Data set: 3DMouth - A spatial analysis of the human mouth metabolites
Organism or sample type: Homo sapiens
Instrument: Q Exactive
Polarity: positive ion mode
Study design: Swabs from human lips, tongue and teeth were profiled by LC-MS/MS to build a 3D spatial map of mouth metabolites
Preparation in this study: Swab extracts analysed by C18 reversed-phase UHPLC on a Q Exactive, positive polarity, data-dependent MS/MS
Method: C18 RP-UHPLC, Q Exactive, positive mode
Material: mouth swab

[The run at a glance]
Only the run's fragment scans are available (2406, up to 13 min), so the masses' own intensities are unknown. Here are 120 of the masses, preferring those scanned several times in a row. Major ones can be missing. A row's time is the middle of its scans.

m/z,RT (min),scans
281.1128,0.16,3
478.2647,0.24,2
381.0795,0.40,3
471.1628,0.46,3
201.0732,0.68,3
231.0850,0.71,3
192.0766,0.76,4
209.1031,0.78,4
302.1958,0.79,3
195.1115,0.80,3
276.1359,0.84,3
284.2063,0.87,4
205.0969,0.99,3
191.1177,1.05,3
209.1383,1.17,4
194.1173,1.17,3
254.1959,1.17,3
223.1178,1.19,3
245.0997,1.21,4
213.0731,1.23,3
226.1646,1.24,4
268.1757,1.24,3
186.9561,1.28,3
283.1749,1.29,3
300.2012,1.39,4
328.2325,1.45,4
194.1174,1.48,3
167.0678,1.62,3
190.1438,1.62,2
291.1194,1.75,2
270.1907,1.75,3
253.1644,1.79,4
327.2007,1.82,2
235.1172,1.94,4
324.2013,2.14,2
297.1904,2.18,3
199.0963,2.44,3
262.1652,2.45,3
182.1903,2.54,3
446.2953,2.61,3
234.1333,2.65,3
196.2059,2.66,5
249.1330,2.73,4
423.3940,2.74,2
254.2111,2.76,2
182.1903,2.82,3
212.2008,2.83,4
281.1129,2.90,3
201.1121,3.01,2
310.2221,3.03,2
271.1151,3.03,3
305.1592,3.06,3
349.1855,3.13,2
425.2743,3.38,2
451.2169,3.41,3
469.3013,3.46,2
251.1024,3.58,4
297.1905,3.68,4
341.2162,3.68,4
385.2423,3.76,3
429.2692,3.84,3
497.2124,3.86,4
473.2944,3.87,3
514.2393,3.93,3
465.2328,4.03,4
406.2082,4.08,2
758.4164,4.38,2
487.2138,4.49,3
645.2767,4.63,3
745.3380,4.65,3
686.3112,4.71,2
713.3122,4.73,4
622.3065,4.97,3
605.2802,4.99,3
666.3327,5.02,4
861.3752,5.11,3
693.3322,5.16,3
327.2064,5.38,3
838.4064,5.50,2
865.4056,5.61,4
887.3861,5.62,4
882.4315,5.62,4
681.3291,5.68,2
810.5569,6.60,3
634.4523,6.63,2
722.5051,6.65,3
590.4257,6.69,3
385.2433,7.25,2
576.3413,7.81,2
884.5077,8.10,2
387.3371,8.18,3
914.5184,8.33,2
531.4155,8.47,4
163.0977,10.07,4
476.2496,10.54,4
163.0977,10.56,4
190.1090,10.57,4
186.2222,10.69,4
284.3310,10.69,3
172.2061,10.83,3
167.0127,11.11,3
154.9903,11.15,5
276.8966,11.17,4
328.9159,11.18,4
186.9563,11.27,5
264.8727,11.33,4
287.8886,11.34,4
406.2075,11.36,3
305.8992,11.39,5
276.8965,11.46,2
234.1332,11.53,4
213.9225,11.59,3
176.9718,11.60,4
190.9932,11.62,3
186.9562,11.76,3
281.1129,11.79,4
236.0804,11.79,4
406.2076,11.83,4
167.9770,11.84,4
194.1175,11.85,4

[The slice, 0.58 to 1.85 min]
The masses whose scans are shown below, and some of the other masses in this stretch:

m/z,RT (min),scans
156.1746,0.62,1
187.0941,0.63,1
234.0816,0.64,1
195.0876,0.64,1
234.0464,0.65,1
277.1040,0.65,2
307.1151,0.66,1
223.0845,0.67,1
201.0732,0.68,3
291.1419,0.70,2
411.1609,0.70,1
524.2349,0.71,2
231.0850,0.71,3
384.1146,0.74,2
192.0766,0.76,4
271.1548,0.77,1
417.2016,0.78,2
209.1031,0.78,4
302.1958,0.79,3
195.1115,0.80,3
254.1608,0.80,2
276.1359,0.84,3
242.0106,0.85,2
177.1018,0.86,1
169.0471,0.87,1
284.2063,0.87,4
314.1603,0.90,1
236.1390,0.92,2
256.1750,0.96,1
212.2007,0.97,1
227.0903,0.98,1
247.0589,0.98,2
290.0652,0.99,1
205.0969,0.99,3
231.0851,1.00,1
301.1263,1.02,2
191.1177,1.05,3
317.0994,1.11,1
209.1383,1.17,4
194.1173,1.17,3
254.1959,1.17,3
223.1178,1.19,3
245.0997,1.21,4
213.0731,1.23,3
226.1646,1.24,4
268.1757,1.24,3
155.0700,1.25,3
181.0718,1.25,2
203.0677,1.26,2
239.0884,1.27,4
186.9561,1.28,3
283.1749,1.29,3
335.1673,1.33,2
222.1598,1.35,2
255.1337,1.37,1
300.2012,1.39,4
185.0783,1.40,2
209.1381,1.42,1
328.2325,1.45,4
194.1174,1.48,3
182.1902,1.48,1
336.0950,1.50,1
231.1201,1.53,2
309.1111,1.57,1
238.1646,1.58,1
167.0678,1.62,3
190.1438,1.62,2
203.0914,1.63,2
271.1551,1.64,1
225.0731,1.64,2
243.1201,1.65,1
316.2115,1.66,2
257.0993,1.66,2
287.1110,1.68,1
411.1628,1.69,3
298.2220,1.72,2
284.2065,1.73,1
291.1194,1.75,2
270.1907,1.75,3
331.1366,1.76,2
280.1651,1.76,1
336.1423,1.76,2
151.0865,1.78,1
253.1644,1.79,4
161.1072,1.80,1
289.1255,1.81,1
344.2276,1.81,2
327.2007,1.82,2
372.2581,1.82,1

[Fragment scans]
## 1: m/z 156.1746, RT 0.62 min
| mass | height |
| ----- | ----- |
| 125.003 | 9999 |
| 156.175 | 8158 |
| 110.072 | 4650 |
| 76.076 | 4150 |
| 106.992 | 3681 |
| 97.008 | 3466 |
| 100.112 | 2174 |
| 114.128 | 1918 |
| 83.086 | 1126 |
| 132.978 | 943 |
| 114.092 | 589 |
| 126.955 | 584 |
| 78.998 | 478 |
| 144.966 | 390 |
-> Composition C10H22N+; not identified further. Much of the strong signal is not assigned to this ion.

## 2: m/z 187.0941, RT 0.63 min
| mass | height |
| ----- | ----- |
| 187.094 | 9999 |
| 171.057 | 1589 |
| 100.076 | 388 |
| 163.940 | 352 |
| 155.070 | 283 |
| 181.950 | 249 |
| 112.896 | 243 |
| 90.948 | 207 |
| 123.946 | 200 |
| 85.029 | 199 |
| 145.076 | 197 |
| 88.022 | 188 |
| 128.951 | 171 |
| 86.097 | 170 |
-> Reads as inorganic or metal-containing ion. A better scan would help confirm this. Estimated probability 0.78.

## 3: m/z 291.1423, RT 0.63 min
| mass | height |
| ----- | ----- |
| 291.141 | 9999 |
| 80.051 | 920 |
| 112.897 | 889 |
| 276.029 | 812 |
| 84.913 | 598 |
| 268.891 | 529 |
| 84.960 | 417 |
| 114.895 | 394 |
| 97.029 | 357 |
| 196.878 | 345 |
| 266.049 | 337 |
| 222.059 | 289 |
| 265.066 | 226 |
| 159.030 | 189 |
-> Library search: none. No formula scored well.

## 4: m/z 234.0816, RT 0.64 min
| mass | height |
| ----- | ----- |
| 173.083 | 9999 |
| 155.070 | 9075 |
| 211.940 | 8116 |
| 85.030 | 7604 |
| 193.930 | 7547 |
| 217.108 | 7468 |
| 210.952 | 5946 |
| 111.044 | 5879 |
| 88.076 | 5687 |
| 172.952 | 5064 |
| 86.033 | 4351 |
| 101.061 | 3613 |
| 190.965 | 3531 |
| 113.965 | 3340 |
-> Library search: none. No formula scored well. Low-mass fragments fit 88.076 C4H10NO+, 85.030 C4H5O2+.

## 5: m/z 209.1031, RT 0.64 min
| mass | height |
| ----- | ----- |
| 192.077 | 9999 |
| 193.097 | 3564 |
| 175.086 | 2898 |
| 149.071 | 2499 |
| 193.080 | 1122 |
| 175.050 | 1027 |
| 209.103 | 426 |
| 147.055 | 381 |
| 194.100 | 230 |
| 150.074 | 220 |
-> Likely formula C9H12N4O2 ([M+H]+, ion C9H13N4O2+). Estimated probability 0.72.
Chance of each structure for C9H12N4O2 [M+H]+:
[3-(carbamoylamino)-4-methylphenyl]urea, Cc1ccc(NC(N)=O)cc1NC(N)=O, p=0.41
[3-(carbamoylamino)-2-methylphenyl]urea, Cc1c(NC(N)=O)cccc1NC(N)=O, p=0.03
none of these, p=0.56
Assigned peaks:
m/z 149.071 C8H9N2O+
m/z 192.077 C9H10N3O2+
m/z 209.103 C9H13N4O2+ (precursor)

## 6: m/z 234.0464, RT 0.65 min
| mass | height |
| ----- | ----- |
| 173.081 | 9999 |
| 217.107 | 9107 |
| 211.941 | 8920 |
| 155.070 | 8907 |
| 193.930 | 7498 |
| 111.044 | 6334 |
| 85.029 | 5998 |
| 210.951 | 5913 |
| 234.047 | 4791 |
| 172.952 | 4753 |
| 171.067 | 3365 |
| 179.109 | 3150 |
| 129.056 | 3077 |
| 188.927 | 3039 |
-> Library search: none. No formula scored well.

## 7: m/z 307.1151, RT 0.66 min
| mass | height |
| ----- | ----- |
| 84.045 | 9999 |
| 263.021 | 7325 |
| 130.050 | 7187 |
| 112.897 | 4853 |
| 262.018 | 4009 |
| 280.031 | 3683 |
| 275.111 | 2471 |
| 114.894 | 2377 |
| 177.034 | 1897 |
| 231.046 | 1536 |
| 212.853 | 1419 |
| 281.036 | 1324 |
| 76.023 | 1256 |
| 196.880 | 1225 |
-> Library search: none. No formula scored well. Low-mass fragments fit 130.050 C5H8NO3+, 84.045 C4H6NO+. Commonly read as 84.045 (glutamate or glutamine fragment), though other structures fit.

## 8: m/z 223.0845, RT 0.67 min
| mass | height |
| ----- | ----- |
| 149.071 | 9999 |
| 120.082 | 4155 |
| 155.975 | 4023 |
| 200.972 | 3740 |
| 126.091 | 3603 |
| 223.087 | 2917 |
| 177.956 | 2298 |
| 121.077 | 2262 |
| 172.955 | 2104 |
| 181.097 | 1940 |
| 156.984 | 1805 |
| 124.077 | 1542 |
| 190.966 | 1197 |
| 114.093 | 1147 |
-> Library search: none. No formula scored well. Low-mass fragments fit 124.077 C7H10NO+.

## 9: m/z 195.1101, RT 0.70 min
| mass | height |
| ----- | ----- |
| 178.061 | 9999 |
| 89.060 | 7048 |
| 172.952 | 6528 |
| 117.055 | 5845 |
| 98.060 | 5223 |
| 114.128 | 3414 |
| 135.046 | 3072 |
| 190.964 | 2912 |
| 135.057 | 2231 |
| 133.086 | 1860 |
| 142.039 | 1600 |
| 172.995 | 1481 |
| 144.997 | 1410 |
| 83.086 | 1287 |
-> The ion at 98.060 would be the monomer if this is a proton-bound dimer. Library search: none. No formula scored well. Low-mass fragments fit 114.128 C7H16N+, 89.060 C4H9O2+, 83.086 C6H11+. Commonly read as 89.060 (polyethylene glycol unit), though other structures fit.

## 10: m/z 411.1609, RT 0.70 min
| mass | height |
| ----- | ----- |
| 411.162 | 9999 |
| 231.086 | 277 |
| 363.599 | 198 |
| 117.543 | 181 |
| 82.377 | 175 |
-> Composition C18H28NaO9+; not identified further. This ion alone may not settle the call.

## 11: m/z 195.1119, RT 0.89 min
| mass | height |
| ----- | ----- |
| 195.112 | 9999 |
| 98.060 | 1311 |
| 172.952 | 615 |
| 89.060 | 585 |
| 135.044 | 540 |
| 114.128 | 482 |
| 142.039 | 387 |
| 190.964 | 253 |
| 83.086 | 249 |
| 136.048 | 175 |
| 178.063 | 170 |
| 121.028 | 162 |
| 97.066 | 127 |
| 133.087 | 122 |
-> Tentative composition C10H15N2O2+. This spectrum alone may not be enough to confirm it. Estimated probability 0.53.
Assigned peaks:
m/z 83.086 C6H11+
m/z 97.066 C6H9O+
m/z 98.060 C5H8NO+
m/z 121.028 C7H5O2+
m/z 135.044 C8H7O2+
m/z 195.112 C10H15N2O2+ (precursor)

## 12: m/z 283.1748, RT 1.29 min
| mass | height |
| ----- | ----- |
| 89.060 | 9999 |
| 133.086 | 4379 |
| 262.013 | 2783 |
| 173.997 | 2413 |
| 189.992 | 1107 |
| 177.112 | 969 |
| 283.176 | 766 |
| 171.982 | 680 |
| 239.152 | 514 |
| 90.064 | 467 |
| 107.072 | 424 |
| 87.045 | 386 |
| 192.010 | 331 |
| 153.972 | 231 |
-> Tentatively Hexaethylene glycol, OCCOCCOCCOCCOCCOCCO (C12H26O7, [M+H]+). Estimated probability 0.69. Likely class: Organooxygen compounds.
Chance of each structure for C12H26O7 [M+H]+:
Hexaethylene glycol, OCCOCCOCCOCCOCCOCCO, p=0.69
none of these, p=0.31
Assigned peaks:
m/z 89.060 C4H9O2+
m/z 107.072 C4H11O3+
m/z 133.086 C6H13O3+
m/z 177.112 C8H17O4+
m/z 283.176 C12H27O7+ (precursor)

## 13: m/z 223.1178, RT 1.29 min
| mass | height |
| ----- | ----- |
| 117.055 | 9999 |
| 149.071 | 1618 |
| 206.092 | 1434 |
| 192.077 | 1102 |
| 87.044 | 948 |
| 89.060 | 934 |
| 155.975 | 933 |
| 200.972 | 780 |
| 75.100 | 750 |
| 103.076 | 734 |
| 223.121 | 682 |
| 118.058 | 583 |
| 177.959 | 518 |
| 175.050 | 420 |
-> [M+H]+ of C9H18O6; a weak lead is 2-[2-[2-(2-hydroxyethoxy)ethoxy]ethoxy]ethyl formate, O=COCCOCCOCCOCCO or something close to it. A better scan would help confirm this. Estimated probability 0.50.
Chance of each structure for C9H18O6 [M+H]+:
2-[2-[2-(2-hydroxyethoxy)ethoxy]ethoxy]ethyl formate, O=COCCOCCOCCOCCO, p=0.27
none of these, p=0.73
Assigned peaks:
m/z 87.044 C4H7O2+
m/z 89.060 C4H9O2+
m/z 103.076 C5H11O2+
m/z 117.055 C5H9O3+
m/z 223.121 C9H19O6+ (precursor)

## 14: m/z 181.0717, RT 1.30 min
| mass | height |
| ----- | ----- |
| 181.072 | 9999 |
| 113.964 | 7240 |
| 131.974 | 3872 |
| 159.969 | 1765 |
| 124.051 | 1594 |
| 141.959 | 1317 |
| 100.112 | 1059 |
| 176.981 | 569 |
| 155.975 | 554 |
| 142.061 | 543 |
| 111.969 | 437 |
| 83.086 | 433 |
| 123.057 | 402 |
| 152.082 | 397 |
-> Composition C7H9N4O2+; not identified further. Much of the strong signal is not assigned to this ion.

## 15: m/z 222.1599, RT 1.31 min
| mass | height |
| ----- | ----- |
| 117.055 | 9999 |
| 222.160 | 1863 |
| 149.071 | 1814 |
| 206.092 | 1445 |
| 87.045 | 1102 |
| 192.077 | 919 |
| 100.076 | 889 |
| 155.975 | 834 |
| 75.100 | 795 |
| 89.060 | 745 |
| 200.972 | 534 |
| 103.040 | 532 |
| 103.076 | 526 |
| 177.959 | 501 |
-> Likely formula C12H19N3O ([M+H]+, ion C12H20N3O+). Much of the strong signal is not assigned to this ion.

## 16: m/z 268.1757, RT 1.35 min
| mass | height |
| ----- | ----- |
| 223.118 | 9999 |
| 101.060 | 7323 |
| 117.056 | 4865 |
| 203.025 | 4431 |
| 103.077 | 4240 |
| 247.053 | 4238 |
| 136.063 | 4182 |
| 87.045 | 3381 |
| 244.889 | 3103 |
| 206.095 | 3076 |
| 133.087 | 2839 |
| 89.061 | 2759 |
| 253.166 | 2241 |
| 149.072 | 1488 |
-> Composition C11H26NO6+; not identified further. A better scan would help confirm this.

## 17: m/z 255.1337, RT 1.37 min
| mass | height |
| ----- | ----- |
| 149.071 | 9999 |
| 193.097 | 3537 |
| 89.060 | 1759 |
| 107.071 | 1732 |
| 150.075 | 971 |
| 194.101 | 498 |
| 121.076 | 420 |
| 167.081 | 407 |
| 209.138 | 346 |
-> [M+H]+ of C12H18N2O4; a weak lead is Cc1ccc(NC(=O)OCCOCCO)cc1N or something close to it. Estimated probability 0.51.
Chance of each structure for C12H18N2O4 [M+H]+:
Cc1ccc(NC(=O)OCCOCCO)cc1N, p=0.39
Cc1ccc(N)cc1NC(=O)OCCOCCO, p=0.21
Cc1c(N)cccc1NC(=O)OCCOCCO, p=0.15
none of these, p=0.25
Assigned peaks:
m/z 89.060 C4H9O2+
m/z 107.071 C4H11O3+
m/z 121.076 C7H9N2+
m/z 149.071 C8H9N2O+
m/z 167.081 C8H11N2O2+
m/z 193.097 C10H13N2O2+

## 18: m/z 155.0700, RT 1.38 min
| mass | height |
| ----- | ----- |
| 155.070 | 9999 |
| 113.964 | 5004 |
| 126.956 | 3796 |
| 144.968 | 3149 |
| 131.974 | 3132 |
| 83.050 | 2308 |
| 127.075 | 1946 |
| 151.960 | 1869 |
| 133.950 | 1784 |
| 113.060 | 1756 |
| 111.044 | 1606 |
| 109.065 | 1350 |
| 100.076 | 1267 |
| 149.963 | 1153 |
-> Tentative composition C8H11O3+. A better scan would help confirm this. Much of the strong signal is not assigned to this ion.

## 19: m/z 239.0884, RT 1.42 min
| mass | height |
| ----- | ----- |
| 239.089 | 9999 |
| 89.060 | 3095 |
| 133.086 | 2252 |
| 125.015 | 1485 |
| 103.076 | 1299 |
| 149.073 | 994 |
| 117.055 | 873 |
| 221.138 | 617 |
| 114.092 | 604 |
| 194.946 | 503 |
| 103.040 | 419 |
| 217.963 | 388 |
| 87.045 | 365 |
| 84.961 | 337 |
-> Tentatively Lactone G (AA-DEG), O=C1CCCCC(=O)OCCOCCO1 (C10H16O5, [M+Na]+). This ion alone may not settle the call. Estimated probability 0.58.
Assigned peaks:
m/z 87.045 C4H7O2+
m/z 89.060 C4H9O2+
m/z 103.040 C4H7O3+
m/z 103.076 C5H11O2+
m/z 117.055 C5H9O3+
m/z 133.086 C6H13O3+
m/z 239.089 C10H16NaO5+ (precursor)

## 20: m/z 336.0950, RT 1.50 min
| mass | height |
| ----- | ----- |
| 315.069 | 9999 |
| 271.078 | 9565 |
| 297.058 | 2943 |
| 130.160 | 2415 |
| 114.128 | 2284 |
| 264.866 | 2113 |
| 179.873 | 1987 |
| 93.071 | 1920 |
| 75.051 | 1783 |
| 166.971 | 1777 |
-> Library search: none. No formula scored well. Low-mass fragments fit 130.160 C8H20N+, 114.128 C7H16N+, 93.071 C7H9+.

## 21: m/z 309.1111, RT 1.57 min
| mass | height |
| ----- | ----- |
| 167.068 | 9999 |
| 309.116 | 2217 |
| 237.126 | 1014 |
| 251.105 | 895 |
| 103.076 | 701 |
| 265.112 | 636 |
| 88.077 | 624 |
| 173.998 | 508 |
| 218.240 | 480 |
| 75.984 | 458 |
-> Tentative composition C15H18KN4O+. This ion alone may not settle the call. Much of the strong signal is not assigned to this ion.

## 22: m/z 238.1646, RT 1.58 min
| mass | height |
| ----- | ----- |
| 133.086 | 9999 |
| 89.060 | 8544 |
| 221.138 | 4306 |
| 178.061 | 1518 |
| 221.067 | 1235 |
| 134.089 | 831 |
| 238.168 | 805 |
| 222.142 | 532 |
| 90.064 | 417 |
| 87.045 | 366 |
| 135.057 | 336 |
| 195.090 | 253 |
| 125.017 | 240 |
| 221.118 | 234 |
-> Tentatively 15-Crown-5, C1COCCOCCOCCOCCO1 (C10H20O5, [M+NH4]+). Estimated probability 0.59.
Chance of each structure:
15-Crown-5, C1COCCOCCOCCOCCO1 as [M+NH4]+, p=0.59
2-[2-[2-[2-(2-aminoethoxy)ethoxy]ethoxy]ethoxy]ethanol, NCCOCCOCCOCCOCCO as [M+H]+, p=0.05
none of these, p=0.36
Assigned peaks:
m/z 89.060 C4H9O2+
m/z 133.086 C6H13O3+
m/z 221.138 C10H21O5+
m/z 238.168 C10H24NO5+ (precursor)

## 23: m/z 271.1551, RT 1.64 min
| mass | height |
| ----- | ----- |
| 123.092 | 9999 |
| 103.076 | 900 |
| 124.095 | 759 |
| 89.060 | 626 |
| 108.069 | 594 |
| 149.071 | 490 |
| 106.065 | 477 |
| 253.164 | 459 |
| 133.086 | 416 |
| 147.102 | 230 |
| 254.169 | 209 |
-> Likely formula C15H18N4O ([M+H]+, ion C15H19N4O+). Estimated probability 0.77.
Chance of each structure for C15H18N4O [M+H]+:
1,3-bis(5-amino-2-methylphenyl)urea, Cc1ccc(N)cc1NC(=O)Nc1cc(N)ccc1C, p=0.34
1,3-bis(3-amino-4-methylphenyl)urea, Cc1ccc(NC(=O)Nc2ccc(C)c(N)c2)cc1N, p=0.12
1,3-bis(3-amino-2-methylphenyl)urea, Cc1c(N)cccc1NC(=O)Nc1cccc(N)c1C, p=0.05
none of these, p=0.49
Assigned peaks:
m/z 106.065 C7H8N+
m/z 123.092 C7H11N2+
m/z 149.071 C8H9N2O+

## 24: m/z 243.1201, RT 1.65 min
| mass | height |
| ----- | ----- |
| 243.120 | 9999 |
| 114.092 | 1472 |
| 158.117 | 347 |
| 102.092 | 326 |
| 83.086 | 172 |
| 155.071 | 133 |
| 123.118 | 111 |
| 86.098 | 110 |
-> Elutes with scan 22, and the two masses fit one molecule, C10H20O5, as [M+NH4]+ there and [M+Na]+ here. That would make the ion C10H20NaO5+.

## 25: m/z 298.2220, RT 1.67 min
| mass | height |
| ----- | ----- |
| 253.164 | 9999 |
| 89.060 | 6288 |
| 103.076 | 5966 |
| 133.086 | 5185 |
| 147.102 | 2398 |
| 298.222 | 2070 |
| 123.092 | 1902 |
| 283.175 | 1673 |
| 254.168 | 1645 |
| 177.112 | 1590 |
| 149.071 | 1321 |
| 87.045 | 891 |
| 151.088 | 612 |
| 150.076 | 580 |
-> Tentative composition C13H32NO6+. Estimated probability 0.57.
Assigned peaks:
m/z 87.045 C4H7O2+
m/z 89.060 C4H9O2+
m/z 103.076 C5H11O2+
m/z 133.086 C6H13O3+
m/z 147.102 C7H15O3+
m/z 253.164 C11H25O6+
m/z 298.222 C13H32NO6+ (precursor)

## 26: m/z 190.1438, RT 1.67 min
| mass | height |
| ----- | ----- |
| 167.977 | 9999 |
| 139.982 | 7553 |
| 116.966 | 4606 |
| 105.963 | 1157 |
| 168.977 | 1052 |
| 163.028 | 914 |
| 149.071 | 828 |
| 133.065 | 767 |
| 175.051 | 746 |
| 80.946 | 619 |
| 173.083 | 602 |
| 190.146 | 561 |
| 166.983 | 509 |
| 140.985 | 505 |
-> Tentative composition C9H20NO3+. This spectrum alone may not be enough to confirm it. Much of the strong signal is not assigned to this ion.

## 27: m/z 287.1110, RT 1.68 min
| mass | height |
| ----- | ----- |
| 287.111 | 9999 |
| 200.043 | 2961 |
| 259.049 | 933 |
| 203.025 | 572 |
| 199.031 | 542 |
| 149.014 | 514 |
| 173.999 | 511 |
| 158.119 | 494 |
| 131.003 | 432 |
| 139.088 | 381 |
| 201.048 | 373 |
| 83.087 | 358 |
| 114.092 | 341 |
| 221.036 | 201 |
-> Tentative composition C12H16N4NaO3+. This ion alone may not settle the call.

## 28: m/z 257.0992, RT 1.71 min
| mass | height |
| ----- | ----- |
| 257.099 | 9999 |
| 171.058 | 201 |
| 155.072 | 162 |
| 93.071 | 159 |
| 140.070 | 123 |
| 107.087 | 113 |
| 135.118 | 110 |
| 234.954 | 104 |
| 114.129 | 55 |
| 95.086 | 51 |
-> Composition C10H18NaO6+; not identified further. This ion alone may not settle the call.

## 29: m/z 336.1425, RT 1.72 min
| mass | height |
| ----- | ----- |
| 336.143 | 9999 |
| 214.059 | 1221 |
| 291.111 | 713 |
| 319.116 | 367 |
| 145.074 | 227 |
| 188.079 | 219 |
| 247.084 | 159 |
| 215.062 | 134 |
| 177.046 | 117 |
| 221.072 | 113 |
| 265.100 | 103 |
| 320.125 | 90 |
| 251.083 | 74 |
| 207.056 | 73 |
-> Tentative composition C16H19N5NaO2+. A better scan would help confirm this. Estimated probability 0.64.
Assigned peaks:
m/z 145.074 C7H10N2Na+
m/z 188.079 C8H11N3NaO+
m/z 207.056 C13H7N2O+
m/z 214.059 C9H9N3NaO2+
m/z 221.072 C14H9N2O+
m/z 247.084 C14H12N2NaO+
m/z 251.083 C15H11N2O2+
m/z 319.116 C16H16N4NaO2+
m/z 336.143 C16H19N5NaO2+ (precursor)

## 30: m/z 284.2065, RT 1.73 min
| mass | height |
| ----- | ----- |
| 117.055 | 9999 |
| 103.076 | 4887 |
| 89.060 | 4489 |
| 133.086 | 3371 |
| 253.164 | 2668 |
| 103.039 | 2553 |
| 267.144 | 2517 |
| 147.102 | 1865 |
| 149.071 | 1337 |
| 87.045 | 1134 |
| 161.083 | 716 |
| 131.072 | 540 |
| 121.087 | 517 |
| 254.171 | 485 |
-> Tentative composition C12H30NO6+. This spectrum alone may not be enough to confirm it. Estimated probability 0.63.
Assigned peaks:
m/z 87.045 C4H7O2+
m/z 89.060 C4H9O2+
m/z 103.039 C4H7O3+
m/z 103.076 C5H11O2+
m/z 117.055 C5H9O3+
m/z 133.086 C6H13O3+
m/z 147.102 C7H15O3+
m/z 253.164 C11H25O6+

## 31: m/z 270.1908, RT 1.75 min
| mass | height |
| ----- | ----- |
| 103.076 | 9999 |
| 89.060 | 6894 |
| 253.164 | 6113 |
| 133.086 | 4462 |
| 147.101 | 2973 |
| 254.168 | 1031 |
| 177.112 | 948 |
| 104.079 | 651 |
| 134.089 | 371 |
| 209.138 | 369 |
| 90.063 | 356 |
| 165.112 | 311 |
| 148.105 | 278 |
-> 2,5,8,11,14-Pentaoxahexadecan-16-ol, COCCOCCOCCOCCOCCO; C11H24O6, [M+NH4]+. No standard was run. Estimated probability 0.95. Likely class: Organooxygen compounds.
Chance of each structure for C11H24O6 [M+NH4]+:
2,5,8,11,14-Pentaoxahexadecan-16-ol, COCCOCCOCCOCCOCCO, p=0.95
none of these, p=0.05
Assigned peaks:
m/z 89.060 C4H9O2+
m/z 103.076 C5H11O2+ from *CCOCCOC
m/z 133.086 C6H13O3+
m/z 147.101 C7H15O3+ from *CCOCCOCCOC
m/z 177.112 C8H17O4+
m/z 253.164 C11H25O6+

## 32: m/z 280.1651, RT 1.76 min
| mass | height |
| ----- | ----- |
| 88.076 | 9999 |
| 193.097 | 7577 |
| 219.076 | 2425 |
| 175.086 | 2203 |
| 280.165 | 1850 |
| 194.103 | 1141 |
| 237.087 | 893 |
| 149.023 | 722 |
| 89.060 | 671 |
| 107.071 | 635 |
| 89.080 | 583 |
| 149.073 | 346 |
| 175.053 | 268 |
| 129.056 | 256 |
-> Tentative composition C14H22N3O3+. Estimated probability 0.52.
Assigned peaks:
m/z 88.076 C4H10NO+
m/z 107.071 C4H11O3+
m/z 149.023 C8H5O3+
m/z 175.086 C10H11N2O+
m/z 193.097 C10H13N2O2+
m/z 280.165 C14H22N3O3+ (precursor)

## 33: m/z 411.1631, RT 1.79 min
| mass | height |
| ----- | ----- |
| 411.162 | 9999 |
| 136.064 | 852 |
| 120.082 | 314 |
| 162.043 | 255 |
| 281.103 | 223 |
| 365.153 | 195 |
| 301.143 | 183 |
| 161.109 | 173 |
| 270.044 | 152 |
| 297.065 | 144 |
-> Likely formula C16H22N6O7 ([M+H]+, ion C16H23N6O7+). A better scan would help confirm this. Estimated probability 0.75.
Assigned peaks:
m/z 120.082 C8H10N+
m/z 136.064 C7H8N2O+•
m/z 162.043 C8H6N2O2+•
m/z 301.143 C14H17N6O2+
m/z 411.162 C16H23N6O7+ (precursor)

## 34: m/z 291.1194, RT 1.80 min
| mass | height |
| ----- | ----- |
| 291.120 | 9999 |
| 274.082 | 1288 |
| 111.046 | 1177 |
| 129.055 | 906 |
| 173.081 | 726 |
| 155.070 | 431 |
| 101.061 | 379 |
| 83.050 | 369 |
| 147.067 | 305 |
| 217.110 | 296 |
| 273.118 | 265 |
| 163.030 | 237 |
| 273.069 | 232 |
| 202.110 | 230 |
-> Comes out with scan 31, and together they fit one molecule, C11H24O6, as [M+NH4]+ there and [M+K]+ here. So this ion is probably C11H24KO6+.

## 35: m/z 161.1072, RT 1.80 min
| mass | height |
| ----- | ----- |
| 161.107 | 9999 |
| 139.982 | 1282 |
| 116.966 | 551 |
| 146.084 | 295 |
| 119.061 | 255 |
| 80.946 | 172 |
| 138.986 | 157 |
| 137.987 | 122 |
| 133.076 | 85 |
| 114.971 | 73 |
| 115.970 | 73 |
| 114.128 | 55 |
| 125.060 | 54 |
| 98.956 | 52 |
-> Tentative composition C10H13N2+. This spectrum alone may not be enough to confirm it.

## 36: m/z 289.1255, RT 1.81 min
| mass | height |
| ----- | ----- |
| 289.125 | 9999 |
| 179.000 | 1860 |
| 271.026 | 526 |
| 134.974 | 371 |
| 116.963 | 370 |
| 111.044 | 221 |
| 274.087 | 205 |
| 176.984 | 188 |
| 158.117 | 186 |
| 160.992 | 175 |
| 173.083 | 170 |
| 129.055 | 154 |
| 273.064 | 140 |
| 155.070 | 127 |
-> Tentative composition C11H22NaO7+. This ion alone may not settle the call.

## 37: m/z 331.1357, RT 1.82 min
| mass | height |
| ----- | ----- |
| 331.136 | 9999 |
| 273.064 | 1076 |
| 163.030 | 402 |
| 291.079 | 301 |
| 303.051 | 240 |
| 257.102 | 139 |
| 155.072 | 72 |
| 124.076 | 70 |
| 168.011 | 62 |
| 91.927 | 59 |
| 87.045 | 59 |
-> Tentative composition C13H24NaO8+. This ion alone may not settle the call.

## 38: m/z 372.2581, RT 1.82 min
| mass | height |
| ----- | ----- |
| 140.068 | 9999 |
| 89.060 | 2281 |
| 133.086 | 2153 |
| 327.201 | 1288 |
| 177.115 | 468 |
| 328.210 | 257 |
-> Tentative composition C16H38NO8+. A better scan would help confirm this. Much of the strong signal is not assigned to this ion.

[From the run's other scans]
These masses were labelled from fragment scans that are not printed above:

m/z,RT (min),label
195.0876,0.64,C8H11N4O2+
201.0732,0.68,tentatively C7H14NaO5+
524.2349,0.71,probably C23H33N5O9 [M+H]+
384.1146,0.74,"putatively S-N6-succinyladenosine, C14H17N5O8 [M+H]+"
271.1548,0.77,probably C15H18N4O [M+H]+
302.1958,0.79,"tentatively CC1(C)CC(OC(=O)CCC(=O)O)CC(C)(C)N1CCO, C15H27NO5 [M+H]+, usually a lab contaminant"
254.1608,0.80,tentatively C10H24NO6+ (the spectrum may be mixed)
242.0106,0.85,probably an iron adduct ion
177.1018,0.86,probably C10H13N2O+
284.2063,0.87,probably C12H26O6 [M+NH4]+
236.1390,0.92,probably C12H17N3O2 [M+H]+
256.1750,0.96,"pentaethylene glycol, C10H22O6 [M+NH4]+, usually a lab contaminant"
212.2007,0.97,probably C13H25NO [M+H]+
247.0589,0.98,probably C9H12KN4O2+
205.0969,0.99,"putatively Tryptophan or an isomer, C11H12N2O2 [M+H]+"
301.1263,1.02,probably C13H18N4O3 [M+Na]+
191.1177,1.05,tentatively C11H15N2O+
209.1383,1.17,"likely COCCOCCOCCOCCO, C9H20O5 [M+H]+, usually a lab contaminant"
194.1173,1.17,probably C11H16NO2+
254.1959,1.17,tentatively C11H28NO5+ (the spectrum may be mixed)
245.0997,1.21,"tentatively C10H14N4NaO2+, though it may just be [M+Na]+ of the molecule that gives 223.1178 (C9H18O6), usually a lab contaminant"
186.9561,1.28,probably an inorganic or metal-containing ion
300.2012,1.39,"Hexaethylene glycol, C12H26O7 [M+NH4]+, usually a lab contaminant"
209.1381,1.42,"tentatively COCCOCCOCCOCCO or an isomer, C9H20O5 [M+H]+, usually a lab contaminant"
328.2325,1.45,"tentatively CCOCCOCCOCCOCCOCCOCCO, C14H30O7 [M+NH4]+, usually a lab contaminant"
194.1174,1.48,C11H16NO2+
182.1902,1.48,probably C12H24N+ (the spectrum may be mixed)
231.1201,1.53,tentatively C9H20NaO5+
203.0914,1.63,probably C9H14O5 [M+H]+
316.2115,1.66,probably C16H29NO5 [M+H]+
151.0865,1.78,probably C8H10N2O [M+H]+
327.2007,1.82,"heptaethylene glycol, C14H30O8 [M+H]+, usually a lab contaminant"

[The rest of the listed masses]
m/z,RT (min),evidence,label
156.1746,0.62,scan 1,probably C10H22N+ (the spectrum may be mixed)
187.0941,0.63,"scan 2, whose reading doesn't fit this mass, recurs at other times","unlabelled (perhaps background, or a peak's tail)"
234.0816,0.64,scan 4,unlabelled
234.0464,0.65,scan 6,unlabelled
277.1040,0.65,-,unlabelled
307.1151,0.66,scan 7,unlabelled
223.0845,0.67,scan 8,unlabelled
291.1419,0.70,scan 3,unlabelled
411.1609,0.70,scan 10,probably C18H28NaO9+
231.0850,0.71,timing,probably [M+Na]+ of the molecule that gives 209.1031 (C9H12N4O2)
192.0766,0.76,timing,probably [M+H-NH3]+ of the molecule that gives 209.1031 (C9H12N4O2)
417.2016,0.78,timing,probably [2M+H]+ of the molecule that gives 209.1031 (C9H12N4O2)
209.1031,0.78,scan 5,probably C9H12N4O2 [M+H]+
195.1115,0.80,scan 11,tentatively C10H15N2O2+
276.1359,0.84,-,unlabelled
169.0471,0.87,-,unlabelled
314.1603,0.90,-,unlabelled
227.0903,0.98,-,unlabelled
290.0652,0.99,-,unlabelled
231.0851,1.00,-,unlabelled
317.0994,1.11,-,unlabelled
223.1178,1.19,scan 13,"tentatively 2-[2-[2-(2-hydroxyethoxy)ethoxy]ethoxy]ethyl formate or an isomer, C9H18O6 [M+H]+, usually a lab contaminant"
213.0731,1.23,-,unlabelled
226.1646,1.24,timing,"probably [M+NH4]+ of the molecule that gives 209.1383 (likely COCCOCCOCCOCCO), usually a lab contaminant"
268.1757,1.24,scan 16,probably C11H26NO6+
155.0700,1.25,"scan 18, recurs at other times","tentatively C8H11O3+ (the spectrum may be mixed) (perhaps background, or a peak's tail)"
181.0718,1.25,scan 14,probably C7H9N4O2+ (the spectrum may be mixed)
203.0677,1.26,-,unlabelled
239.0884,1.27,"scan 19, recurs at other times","tentatively Lactone G (AA-DEG), C10H16O5 [M+Na]+, usually a lab contaminant (perhaps background, or a peak's tail)"
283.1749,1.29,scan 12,"tentatively Hexaethylene glycol, C12H26O7 [M+H]+, usually a lab contaminant"
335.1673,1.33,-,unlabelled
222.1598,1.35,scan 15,probably C12H19N3O [M+H]+ (the spectrum may be mixed)
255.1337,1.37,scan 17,"tentatively Cc1ccc(NC(=O)OCCOCCO)cc1N or an isomer, C12H18N2O4 [M+H]+"
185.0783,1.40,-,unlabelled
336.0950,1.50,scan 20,unlabelled
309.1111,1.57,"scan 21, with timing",probably [M+K]+ of the molecule that gives 271.1551 (C15H18N4O)
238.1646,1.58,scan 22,"tentatively 15-Crown-5, C10H20O5 [M+NH4]+, usually a lab contaminant"
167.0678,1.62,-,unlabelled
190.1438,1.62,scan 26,tentatively C9H20NO3+ (the spectrum may be mixed)
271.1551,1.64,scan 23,probably C15H18N4O [M+H]+
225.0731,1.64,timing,probably [M+Na]+ of the molecule that gives 203.0914 (C9H14O5)
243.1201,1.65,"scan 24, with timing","probably [M+Na]+ of the molecule that gives 238.1646 (tentatively 15-Crown-5), usually a lab contaminant"
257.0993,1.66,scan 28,probably C10H18NaO6+
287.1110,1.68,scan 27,tentatively C12H16N4NaO3+
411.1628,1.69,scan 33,probably C16H22N6O7 [M+H]+
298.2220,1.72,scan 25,"tentatively C13H32NO6+, in a PEG-type series, so probably a contaminant"
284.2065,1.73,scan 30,tentatively C12H30NO6+
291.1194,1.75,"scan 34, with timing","probably [M+K]+ of the molecule that gives 270.1907 (2,5,8,11,14-Pentaoxahexadecan-16-ol), usually a lab contaminant"
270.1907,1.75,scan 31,"2,5,8,11,14-Pentaoxahexadecan-16-ol, C11H24O6 [M+NH4]+, usually a lab contaminant"
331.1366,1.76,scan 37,tentatively C13H24NaO8+
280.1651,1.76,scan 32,tentatively C14H22N3O3+
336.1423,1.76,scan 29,tentatively C16H19N5NaO2+
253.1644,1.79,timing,"probably [M+H]+ of the molecule that gives 270.1907 (2,5,8,11,14-Pentaoxahexadecan-16-ol), usually a lab contaminant"
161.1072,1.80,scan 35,tentatively C10H13N2+
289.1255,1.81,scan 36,tentatively C11H22NaO7+
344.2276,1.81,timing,"probably [M+NH4]+ of the molecule that gives 327.2007 (heptaethylene glycol), usually a lab contaminant"
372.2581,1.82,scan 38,tentatively C16H38NO8+ (the spectrum may be mixed)

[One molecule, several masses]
- At 0.78 min, 4 masses probably come from one molecule, C9H12N4O2: 209.1031 [M+H]+, 231.0850 [M+Na]+, 417.2016 [2M+H]+ and 192.0766 [M+H-NH3]+.
- At 1.17 min, 2 masses probably come from one molecule, likely COCCOCCOCCOCCO (C9H20O5), usually a lab contaminant: 209.1383 [M+H]+ and 226.1646 [M+NH4]+.
- At 1.58 min, 2 masses probably come from one molecule, tentatively 15-Crown-5 (C10H20O5), usually a lab contaminant: 238.1646 [M+NH4]+ and 243.1201 [M+Na]+.
- At 1.63 min, 2 masses probably come from one molecule, C9H14O5: 203.0914 [M+H]+ and 225.0731 [M+Na]+.
- At 1.64 min, 2 masses probably come from one molecule, C15H18N4O: 271.1551 [M+H]+ and 309.1111 [M+K]+.
- At 1.75 min, 3 masses probably come from one molecule, 2,5,8,11,14-Pentaoxahexadecan-16-ol (C11H24O6), usually a lab contaminant: 270.1907 [M+NH4]+, 253.1644 [M+H]+ and 291.1194 [M+K]+.
- At 1.82 min, 2 masses probably come from one molecule, heptaethylene glycol (C14H30O8), usually a lab contaminant: 327.2007 [M+H]+ and 344.2276 [M+NH4]+.